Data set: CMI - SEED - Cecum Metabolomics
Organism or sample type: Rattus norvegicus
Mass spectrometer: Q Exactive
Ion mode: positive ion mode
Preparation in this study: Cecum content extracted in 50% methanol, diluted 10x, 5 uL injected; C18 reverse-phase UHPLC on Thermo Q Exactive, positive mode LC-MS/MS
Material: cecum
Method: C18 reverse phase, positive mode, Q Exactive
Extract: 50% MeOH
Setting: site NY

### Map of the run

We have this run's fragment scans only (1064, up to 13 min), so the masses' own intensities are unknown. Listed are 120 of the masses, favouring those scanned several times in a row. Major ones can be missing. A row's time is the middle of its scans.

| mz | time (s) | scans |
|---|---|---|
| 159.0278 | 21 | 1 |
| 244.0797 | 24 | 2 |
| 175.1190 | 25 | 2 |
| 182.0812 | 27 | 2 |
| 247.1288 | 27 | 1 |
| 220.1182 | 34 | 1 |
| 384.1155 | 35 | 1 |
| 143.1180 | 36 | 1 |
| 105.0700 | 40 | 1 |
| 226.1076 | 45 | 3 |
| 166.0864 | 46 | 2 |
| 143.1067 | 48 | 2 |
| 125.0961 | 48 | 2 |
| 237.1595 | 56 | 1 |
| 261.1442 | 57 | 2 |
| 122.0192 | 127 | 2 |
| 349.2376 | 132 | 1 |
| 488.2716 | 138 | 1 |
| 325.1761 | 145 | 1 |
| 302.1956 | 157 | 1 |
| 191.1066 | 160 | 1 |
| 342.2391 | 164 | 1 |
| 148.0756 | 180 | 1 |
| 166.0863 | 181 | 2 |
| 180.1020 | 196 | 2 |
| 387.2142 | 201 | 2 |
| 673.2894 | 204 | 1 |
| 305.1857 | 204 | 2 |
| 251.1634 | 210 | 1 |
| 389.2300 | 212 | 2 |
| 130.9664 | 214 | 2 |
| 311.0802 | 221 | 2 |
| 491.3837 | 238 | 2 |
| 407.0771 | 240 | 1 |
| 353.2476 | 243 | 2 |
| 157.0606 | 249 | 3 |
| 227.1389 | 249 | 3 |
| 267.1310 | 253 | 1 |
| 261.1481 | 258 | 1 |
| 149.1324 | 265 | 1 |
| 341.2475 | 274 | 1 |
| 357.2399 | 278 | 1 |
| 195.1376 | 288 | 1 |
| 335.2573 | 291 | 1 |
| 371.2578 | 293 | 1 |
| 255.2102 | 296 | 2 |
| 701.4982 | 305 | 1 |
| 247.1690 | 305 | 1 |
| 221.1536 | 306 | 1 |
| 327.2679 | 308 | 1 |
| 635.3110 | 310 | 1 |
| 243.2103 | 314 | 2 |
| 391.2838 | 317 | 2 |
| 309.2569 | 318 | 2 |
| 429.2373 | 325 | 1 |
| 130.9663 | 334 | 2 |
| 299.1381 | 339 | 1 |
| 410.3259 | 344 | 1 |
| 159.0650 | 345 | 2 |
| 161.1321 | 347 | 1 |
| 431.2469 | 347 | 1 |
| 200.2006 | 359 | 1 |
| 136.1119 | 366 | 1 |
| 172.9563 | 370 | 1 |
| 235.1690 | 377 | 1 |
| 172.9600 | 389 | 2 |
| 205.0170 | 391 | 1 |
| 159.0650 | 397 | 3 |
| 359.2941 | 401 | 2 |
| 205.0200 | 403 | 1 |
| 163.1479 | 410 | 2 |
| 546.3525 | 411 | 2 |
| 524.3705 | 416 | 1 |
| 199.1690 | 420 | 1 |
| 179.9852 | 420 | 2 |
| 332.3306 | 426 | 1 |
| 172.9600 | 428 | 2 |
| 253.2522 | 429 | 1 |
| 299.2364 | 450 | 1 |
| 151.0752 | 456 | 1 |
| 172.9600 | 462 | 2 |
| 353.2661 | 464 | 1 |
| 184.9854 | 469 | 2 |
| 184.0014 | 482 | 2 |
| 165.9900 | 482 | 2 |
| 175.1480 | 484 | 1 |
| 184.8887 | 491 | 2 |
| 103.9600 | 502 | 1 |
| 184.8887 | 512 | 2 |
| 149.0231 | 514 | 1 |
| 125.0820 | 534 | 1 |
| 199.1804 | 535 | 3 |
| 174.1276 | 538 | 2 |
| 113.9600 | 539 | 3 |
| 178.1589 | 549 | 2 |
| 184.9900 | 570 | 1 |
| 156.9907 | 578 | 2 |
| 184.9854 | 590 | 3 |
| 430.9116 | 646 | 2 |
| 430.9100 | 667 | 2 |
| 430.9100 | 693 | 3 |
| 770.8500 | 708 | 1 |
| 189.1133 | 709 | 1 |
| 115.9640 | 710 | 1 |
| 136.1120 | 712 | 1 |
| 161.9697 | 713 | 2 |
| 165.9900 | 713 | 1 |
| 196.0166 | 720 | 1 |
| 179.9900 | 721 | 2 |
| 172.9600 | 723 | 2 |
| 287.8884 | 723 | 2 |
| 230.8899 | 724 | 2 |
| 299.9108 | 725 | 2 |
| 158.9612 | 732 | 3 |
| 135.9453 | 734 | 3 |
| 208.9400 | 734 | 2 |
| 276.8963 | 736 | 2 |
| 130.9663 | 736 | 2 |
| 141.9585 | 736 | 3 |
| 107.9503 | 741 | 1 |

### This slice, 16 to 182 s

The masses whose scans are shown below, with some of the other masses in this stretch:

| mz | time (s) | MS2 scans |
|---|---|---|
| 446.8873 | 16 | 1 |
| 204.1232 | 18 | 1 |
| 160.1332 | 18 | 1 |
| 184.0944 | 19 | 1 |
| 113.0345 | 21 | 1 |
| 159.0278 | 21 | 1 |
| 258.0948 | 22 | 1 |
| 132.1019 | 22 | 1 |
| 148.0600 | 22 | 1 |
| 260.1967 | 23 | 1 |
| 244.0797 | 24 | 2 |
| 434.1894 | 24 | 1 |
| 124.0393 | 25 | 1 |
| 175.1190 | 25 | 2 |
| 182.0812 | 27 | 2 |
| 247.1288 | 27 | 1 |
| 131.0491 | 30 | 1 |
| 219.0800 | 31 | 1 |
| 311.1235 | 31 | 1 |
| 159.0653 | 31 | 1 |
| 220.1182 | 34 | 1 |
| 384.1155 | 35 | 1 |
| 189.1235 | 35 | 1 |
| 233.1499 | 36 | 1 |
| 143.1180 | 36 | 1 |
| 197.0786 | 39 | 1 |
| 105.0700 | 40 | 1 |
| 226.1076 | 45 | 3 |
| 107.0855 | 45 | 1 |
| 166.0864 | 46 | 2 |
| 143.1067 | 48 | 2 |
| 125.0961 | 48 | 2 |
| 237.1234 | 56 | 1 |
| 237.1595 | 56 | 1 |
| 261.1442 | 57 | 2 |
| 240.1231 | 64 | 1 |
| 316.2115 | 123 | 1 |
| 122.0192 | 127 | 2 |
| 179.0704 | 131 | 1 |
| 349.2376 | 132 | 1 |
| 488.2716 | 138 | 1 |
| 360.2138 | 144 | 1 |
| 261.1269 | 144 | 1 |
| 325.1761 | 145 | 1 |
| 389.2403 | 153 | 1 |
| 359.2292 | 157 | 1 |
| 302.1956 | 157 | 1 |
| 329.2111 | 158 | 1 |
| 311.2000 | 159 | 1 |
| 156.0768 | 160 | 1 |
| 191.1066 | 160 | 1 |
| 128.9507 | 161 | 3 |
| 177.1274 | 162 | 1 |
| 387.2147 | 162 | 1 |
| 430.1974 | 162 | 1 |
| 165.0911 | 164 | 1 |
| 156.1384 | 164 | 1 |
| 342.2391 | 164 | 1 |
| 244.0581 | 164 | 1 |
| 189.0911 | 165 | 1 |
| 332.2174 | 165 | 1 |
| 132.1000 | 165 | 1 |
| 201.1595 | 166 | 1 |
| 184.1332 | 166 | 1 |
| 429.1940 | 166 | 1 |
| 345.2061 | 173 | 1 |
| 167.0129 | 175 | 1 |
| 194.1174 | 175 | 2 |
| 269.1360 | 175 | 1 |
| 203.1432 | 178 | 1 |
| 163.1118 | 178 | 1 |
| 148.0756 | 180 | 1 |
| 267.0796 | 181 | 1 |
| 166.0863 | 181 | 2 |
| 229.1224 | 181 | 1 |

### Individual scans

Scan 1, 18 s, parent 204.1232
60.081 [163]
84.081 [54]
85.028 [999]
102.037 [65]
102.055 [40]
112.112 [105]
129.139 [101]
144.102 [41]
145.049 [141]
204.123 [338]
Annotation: C9H18NO4, seen as [M]+. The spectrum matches Acetylcarnitine, CC(=O)OC(CC(=O)O)C[N+](C)(C)C (MSI level 2). Lipid shorthand: CAR 2:0.

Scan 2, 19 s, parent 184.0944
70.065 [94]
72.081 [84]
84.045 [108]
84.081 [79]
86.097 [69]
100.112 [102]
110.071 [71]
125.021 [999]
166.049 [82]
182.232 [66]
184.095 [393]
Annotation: Composition C7H15NNaO3+; not identified further. Estimated probability 0.99.
Chance of each structure:
Carnitine, C[N+](C)(C)CC(O)CC(=O)O as [M+Na]+: 0.27
C[N+](C)(C)C(CO)CC(=O)[O-] as [M+Na]+ (in silico): 0.03
something else: 0.70

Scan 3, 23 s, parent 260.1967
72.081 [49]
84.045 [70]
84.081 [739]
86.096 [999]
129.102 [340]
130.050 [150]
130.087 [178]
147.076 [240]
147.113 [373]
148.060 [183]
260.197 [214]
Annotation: Ion C12H26N3O3+, likely [M+H]+ of C12H25N3O3; structure open. Estimated probability 0.97.
Chance of each structure for C12H25N3O3 [M+H]+:
isoleucyl-lysine, CCC(C)C(N)C(=O)NC(CCCCN)C(=O)O: 0.17
leucyllysine, CC(C)CC(N)C(=O)NC(CCCCN)C(=O)O: 0.10
H-Lys-Leu-OH, CC(C)CC(NC(=O)C(N)CCCCN)C(=O)O: 0.04
Lysyl-Isoleucine, CCC(C)C(NC(=O)C(N)CCCCN)C(=O)O: 0.04
something else: 0.65

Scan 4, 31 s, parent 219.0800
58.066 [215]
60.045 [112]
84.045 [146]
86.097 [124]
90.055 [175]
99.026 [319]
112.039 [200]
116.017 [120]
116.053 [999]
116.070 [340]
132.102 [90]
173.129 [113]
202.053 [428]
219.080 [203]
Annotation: Ion C8H15N2O3S+, likely [M+H]+ of C8H14N2O3S; structure open. Estimated probability 0.93.
Chance of each structure for C8H14N2O3S [M+H]+:
C=CCSCC(N)C(=O)NCC(=O)O (in silico): 0.08
CC1(C)NC(C(=O)NCC(=O)O)CS1 (in silico): 0.04
something else: 0.88

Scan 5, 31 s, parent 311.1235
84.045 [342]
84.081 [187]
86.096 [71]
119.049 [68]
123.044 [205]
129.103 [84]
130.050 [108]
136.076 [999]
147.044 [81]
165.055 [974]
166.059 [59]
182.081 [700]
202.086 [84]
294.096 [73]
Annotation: [M+H]+ of Glutamyltyrosine (C14H18N2O6); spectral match. NC(CCC(O)=NC(Cc1ccc(O)cc1)C(=O)O)C(=O)O

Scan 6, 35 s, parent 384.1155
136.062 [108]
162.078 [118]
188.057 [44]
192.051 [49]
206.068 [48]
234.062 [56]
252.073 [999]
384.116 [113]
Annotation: Neutral formula C14H17N5O8 ([M+H]+); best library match S-N6-succinyladenosine, SMILES O=C(O)CC(Nc1ncnc2c1ncn2C1OC(CO)C(O)C1O)C(=O)O. Isomers are not excluded.

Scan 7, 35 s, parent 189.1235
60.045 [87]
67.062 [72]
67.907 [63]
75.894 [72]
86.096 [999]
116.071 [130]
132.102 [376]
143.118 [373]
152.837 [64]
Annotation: Ion C8H17N2O3+, likely [M+H]+ of C8H16N2O3; structure open. Estimated probability 0.95. Likely class: Carboxylic acids and derivatives.
Chance of each structure for C8H16N2O3 [M+H]+:
Gly-Ile, CCC(C)C(NC(=O)CN)C(=O)O: 0.15
Gly-Leu, CC(C)CC(NC(=O)CN)C(=O)O: 0.12
something else: 0.73

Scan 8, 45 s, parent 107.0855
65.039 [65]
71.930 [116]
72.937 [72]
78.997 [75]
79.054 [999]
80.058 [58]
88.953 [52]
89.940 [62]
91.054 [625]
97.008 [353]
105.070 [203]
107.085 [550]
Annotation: Composition C8H11+; not identified further. Estimated probability 1.00.
Chance of each structure for C8H12O [M+H-H2O]+:
2,5-dimethylcyclohexa-2,4-dien-1-ol, CC1=CC=C(C)C(O)C1: 0.07
1,5-dimethylcyclohexa-2,4-dien-1-ol, CC1=CC=CC(C)(O)C1: 0.06
1,4-dimethylcyclohexa-2,4-dien-1-ol, CC1=CCC(C)(O)C=C1: 0.05
something else: 0.82

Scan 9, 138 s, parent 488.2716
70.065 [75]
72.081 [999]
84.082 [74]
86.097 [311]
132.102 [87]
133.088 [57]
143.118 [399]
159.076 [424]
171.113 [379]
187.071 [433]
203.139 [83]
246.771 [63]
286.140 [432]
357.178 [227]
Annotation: Ion C21H38N5O8+, likely [M+H]+ of C21H37N5O8; structure open. Estimated probability 0.98. Likely class: Carboxylic acids and derivatives.
Chance of each structure for C21H37N5O8 [M+H]+:
CC(C)CC(NC(=O)C(C)NC(=O)C(CC(=O)O)NC(=O)C(C)NC(=O)C(N)C(C)C)C(=O)O (in silico): 0.10
something else: 0.90

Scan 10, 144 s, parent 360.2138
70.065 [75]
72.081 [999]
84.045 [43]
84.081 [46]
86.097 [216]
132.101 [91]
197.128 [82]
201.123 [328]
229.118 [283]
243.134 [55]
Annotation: Ion C16H30N3O6+, likely [M+H]+ of C16H29N3O6; structure open. Estimated probability 0.99.

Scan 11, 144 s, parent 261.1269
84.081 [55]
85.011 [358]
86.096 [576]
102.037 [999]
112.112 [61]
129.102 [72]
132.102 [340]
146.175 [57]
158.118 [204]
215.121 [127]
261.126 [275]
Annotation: Ion C11H21N2O3S+, likely [M+H]+ of C11H20N2O3S; structure open. Estimated probability 0.99.

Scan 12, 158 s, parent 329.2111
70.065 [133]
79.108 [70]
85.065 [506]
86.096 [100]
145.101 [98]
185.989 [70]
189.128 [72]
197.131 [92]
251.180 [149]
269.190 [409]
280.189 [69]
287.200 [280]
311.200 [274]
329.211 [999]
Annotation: Level 4: C21H29O3+.

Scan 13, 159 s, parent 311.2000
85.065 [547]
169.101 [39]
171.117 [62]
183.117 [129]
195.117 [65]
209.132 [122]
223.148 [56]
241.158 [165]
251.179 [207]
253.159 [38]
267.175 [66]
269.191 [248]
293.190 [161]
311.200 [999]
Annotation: Composition C21H27O2+; not identified further. Estimated probability 0.99.
Chance of each structure:
CC(=O)C1CC=C2C3=C(CCC21C)C1(C)CCC(=O)C=C1CC3 as [M+H]+: 0.26
CC(=O)C1CCC2C3C=CC4=CC(=O)CCC4(C)C3C(O)CC12C as [M+H-H2O]+: 0.09
12ss-Hydroxy-pregna-4,6-dien-3,20-dion, CC(=O)C1CCC2C3C=CC4=CC(=O)CCC4(C)C3CC(O)C12C as [M+H-H2O]+: 0.08
something else: 0.57

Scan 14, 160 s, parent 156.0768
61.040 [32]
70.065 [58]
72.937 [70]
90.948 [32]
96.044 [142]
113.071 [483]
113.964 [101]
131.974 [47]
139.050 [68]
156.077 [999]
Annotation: Ion C6H10N3O2+, likely [M+H]+ of C6H9N3O2; structure open. Estimated probability 0.94.
Chance of each structure for C6H9N3O2 [M+H]+:
6-amino-5-ethyl-1H-pyrimidine-2,4-dione, CCc1c(N)[nH]c(=O)[nH]c1=O: 0.30
something else: 0.70

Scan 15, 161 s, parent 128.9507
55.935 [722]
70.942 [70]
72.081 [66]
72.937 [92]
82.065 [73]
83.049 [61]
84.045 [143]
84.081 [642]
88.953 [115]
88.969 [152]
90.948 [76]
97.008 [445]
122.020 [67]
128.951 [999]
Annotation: Likely inorganic or metal-containing ion. Estimated probability 0.80.

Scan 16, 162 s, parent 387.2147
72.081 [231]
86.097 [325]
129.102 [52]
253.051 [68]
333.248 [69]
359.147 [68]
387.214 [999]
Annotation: Low-mass fragments fit 129.102 C6H13N2O+, 86.097 C5H12N+, 72.081 C4H10N+.

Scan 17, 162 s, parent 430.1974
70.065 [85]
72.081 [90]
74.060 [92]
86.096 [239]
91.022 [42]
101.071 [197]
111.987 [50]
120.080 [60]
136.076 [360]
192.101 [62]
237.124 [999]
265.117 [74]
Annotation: [M+H]+ of C22H27N3O6; probably Thr-Tyr-Phe, CC(O)C(N)C(=O)NC(Cc1ccc(O)cc1)C(=O)NC(Cc1ccccc1)C(=O)O or a near isomer. Estimated probability 0.73.

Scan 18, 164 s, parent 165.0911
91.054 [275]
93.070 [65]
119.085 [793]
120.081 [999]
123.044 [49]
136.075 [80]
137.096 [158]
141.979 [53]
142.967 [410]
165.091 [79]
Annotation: Precursor loses CO to 137.096, CH2O2 to 119.085. Low-mass fragments fit 137.096 C9H13O+, 136.075 C8H10NO+, 120.081 C8H10N+, 119.085 C9H11+, 91.054 C7H7+.

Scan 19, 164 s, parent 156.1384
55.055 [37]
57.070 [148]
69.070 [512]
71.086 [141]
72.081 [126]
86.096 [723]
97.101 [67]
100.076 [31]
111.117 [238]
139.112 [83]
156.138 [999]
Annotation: Composition C9H18NO+; not identified further. Estimated probability 1.00.

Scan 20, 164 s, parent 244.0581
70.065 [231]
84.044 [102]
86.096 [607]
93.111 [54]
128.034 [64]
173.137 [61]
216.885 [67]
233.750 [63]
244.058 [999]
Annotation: Low-mass fragments fit 128.034 C5H6NO3+, 86.096 C5H12N+, 84.044 C4H6NO+, 70.065 C4H8N+. Formula candidates: C6H15NO7P+, score 0.23.

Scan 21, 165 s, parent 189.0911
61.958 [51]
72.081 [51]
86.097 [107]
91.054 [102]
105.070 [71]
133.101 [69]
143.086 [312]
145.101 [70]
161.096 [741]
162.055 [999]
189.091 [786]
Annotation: Precursor loses CO to 161.096, CH2O2 to 143.086. Low-mass fragments fit 145.101 C11H13+, 143.086 C11H11+, 105.070 C8H9+, 91.054 C7H7+, 86.097 C5H12N+.

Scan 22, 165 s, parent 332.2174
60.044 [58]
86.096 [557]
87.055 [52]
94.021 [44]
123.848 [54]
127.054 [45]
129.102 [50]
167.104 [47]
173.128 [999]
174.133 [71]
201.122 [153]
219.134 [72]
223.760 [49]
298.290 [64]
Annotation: Ion C15H30N3O5+, likely [M+H]+ of C15H29N3O5; structure open. Estimated probability 0.96. Likely class: Carboxylic acids and derivatives.
Chance of each structure for C15H29N3O5 [M+H]+:
Ser-Ile-Ile, CCC(C)C(NC(=O)C(NC(=O)C(N)CO)C(C)CC)C(=O)O: 0.16
Ser-Ile-Leu, CCC(C)C(NC(=O)C(N)CO)C(=O)NC(CC(C)C)C(=O)O: 0.10
Ser-Leu-Leu, CC(C)CC(NC(=O)C(CC(C)C)NC(=O)C(N)CO)C(=O)O: 0.04
Ser-Leu-Ile, CCC(C)C(NC(=O)C(CC(C)C)NC(=O)C(N)CO)C(=O)O: 0.04
something else: 0.66

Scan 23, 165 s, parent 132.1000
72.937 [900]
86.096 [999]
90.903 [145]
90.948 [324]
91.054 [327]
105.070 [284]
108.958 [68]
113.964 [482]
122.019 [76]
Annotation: Ion C6H14NO2+, likely [M+H]+ of C6H13NO2; structure open. Some main peaks are unassigned, so the spectrum may be mixed.

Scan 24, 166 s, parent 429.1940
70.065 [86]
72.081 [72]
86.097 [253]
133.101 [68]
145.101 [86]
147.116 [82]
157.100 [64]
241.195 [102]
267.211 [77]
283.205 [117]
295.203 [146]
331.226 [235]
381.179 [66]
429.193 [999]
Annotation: Low-mass fragments fit 145.101 C11H13+, 133.101 C10H13+, 86.097 C5H12N+, 72.081 C4H10N+, 70.065 C4H8N+.

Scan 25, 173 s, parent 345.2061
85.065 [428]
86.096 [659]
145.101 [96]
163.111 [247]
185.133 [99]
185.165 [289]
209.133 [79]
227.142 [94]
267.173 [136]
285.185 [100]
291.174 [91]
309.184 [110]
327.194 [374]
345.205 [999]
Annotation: Precursor loses 3 H2O to 291.174, C2H4O2 to 285.185. Low-mass fragments fit 163.111 C11H15O+, 145.101 C11H13+, 86.096 C5H12N+, 85.065 C5H9O+.

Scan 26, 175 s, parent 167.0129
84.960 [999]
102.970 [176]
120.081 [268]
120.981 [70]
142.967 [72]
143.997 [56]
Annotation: Likely calcium adduct ion: CaC5H7N2O2+. Estimated probability 0.86.

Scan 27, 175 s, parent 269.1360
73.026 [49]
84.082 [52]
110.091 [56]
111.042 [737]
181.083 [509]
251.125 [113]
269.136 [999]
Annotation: Precursor loses H2O to 251.125. Ion formula probably C12H22NaO5+. Estimated probability 0.69.

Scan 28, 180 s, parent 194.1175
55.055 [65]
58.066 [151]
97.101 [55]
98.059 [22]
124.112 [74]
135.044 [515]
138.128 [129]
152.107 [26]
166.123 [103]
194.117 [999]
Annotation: Precursor loses CO to 166.123, C3H9N to 135.044. Tentatively (4-carboxyphenyl)methyl-trimethylazanium, C[N+](C)(C)Cc1ccc(C(=O)O)cc1 (C11H16NO2, [M]+). Estimated probability 0.52.
Chance of each structure for C11H16NO2 [M]+:
(4-carboxyphenyl)methyl-trimethylazanium, C[N+](C)(C)Cc1ccc(C(=O)O)cc1: 0.52
(3-carboxyphenyl)methyl-trimethylazanium, C[N+](C)(C)Cc1cccc(C(=O)O)c1: 0.06
something else: 0.42

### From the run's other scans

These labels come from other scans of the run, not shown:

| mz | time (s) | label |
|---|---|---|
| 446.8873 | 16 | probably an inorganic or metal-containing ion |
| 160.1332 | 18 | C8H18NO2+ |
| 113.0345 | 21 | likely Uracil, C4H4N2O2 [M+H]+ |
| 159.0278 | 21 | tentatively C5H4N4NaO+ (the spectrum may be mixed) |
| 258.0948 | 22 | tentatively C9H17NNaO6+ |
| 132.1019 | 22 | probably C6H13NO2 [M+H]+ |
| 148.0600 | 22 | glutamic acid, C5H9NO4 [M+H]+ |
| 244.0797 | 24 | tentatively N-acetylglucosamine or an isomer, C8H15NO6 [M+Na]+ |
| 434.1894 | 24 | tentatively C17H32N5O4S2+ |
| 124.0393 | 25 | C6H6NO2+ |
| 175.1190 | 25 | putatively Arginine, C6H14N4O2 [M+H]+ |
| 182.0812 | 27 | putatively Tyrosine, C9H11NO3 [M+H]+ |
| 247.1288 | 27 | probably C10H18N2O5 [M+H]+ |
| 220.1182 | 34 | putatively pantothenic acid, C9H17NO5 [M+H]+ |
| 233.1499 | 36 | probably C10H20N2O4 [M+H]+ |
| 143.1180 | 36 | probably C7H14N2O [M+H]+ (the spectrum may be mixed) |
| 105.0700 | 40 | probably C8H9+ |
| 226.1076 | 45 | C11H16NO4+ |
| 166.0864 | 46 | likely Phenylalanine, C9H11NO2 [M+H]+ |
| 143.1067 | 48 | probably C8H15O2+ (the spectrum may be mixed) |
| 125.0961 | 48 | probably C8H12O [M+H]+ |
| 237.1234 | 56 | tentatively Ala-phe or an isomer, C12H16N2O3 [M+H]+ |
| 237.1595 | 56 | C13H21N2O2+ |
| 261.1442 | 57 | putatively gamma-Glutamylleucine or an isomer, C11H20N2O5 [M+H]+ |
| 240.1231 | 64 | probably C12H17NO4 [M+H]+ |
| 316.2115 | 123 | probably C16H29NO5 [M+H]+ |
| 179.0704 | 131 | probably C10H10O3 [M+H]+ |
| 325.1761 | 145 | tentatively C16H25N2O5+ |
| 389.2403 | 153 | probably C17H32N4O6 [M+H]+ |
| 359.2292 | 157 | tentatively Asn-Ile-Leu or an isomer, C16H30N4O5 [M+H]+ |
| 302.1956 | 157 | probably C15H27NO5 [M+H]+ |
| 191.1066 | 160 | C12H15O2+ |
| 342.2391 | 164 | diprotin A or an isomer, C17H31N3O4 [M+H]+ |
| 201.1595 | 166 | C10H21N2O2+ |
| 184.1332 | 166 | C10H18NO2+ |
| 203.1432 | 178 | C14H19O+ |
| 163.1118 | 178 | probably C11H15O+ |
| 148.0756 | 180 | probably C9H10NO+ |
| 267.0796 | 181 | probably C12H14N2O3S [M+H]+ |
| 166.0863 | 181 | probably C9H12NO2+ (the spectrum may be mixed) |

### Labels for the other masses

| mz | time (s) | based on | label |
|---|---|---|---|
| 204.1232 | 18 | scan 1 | putatively Acetylcarnitine, C9H18NO4 [M]+ |
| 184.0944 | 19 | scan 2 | C7H15NNaO3+ |
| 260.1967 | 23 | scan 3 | probably C12H25N3O3 [M+H]+ |
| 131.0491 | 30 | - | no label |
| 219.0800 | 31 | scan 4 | probably C8H14N2O3S [M+H]+ |
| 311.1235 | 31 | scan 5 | putatively Glutamyltyrosine, C14H18N2O6 [M+H]+ |
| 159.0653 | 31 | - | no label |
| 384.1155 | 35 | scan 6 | putatively S-N6-succinyladenosine, C14H17N5O8 [M+H]+ |
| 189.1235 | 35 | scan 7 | probably C8H16N2O3 [M+H]+ |
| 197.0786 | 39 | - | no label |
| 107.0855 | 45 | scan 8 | C8H11+ |
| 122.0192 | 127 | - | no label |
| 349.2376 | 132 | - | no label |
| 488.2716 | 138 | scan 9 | probably C21H37N5O8 [M+H]+ |
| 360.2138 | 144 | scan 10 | probably C16H29N3O6 [M+H]+ |
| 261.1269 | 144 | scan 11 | probably C11H20N2O3S [M+H]+ |
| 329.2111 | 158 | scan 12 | C21H29O3+ |
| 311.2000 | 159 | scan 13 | C21H27O2+ |
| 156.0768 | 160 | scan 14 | probably C6H9N3O2 [M+H]+ |
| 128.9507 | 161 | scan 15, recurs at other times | probably an inorganic or metal-containing ion (perhaps background, or a peak's tail) |
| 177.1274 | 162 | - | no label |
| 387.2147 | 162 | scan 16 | no label |
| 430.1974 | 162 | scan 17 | likely Thr-Tyr-Phe or an isomer, C22H27N3O6 [M+H]+ |
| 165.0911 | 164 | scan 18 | no label |
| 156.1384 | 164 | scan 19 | C9H18NO+ |
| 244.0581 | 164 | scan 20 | no label |
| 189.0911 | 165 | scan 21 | no label |
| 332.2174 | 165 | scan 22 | probably C15H29N3O5 [M+H]+ |
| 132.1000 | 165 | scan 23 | probably C6H13NO2 [M+H]+ (the spectrum may be mixed) |
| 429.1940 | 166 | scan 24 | no label |
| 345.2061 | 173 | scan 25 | no label |
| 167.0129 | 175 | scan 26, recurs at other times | probably a calcium adduct ion (perhaps background, or a peak's tail) |
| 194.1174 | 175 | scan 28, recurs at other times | tentatively (4-carboxyphenyl)methyl-trimethylazanium, C11H16NO2 [M]+, usually a lab contaminant (perhaps background, or a peak's tail) |
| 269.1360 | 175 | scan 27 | tentatively C12H22NaO5+ |
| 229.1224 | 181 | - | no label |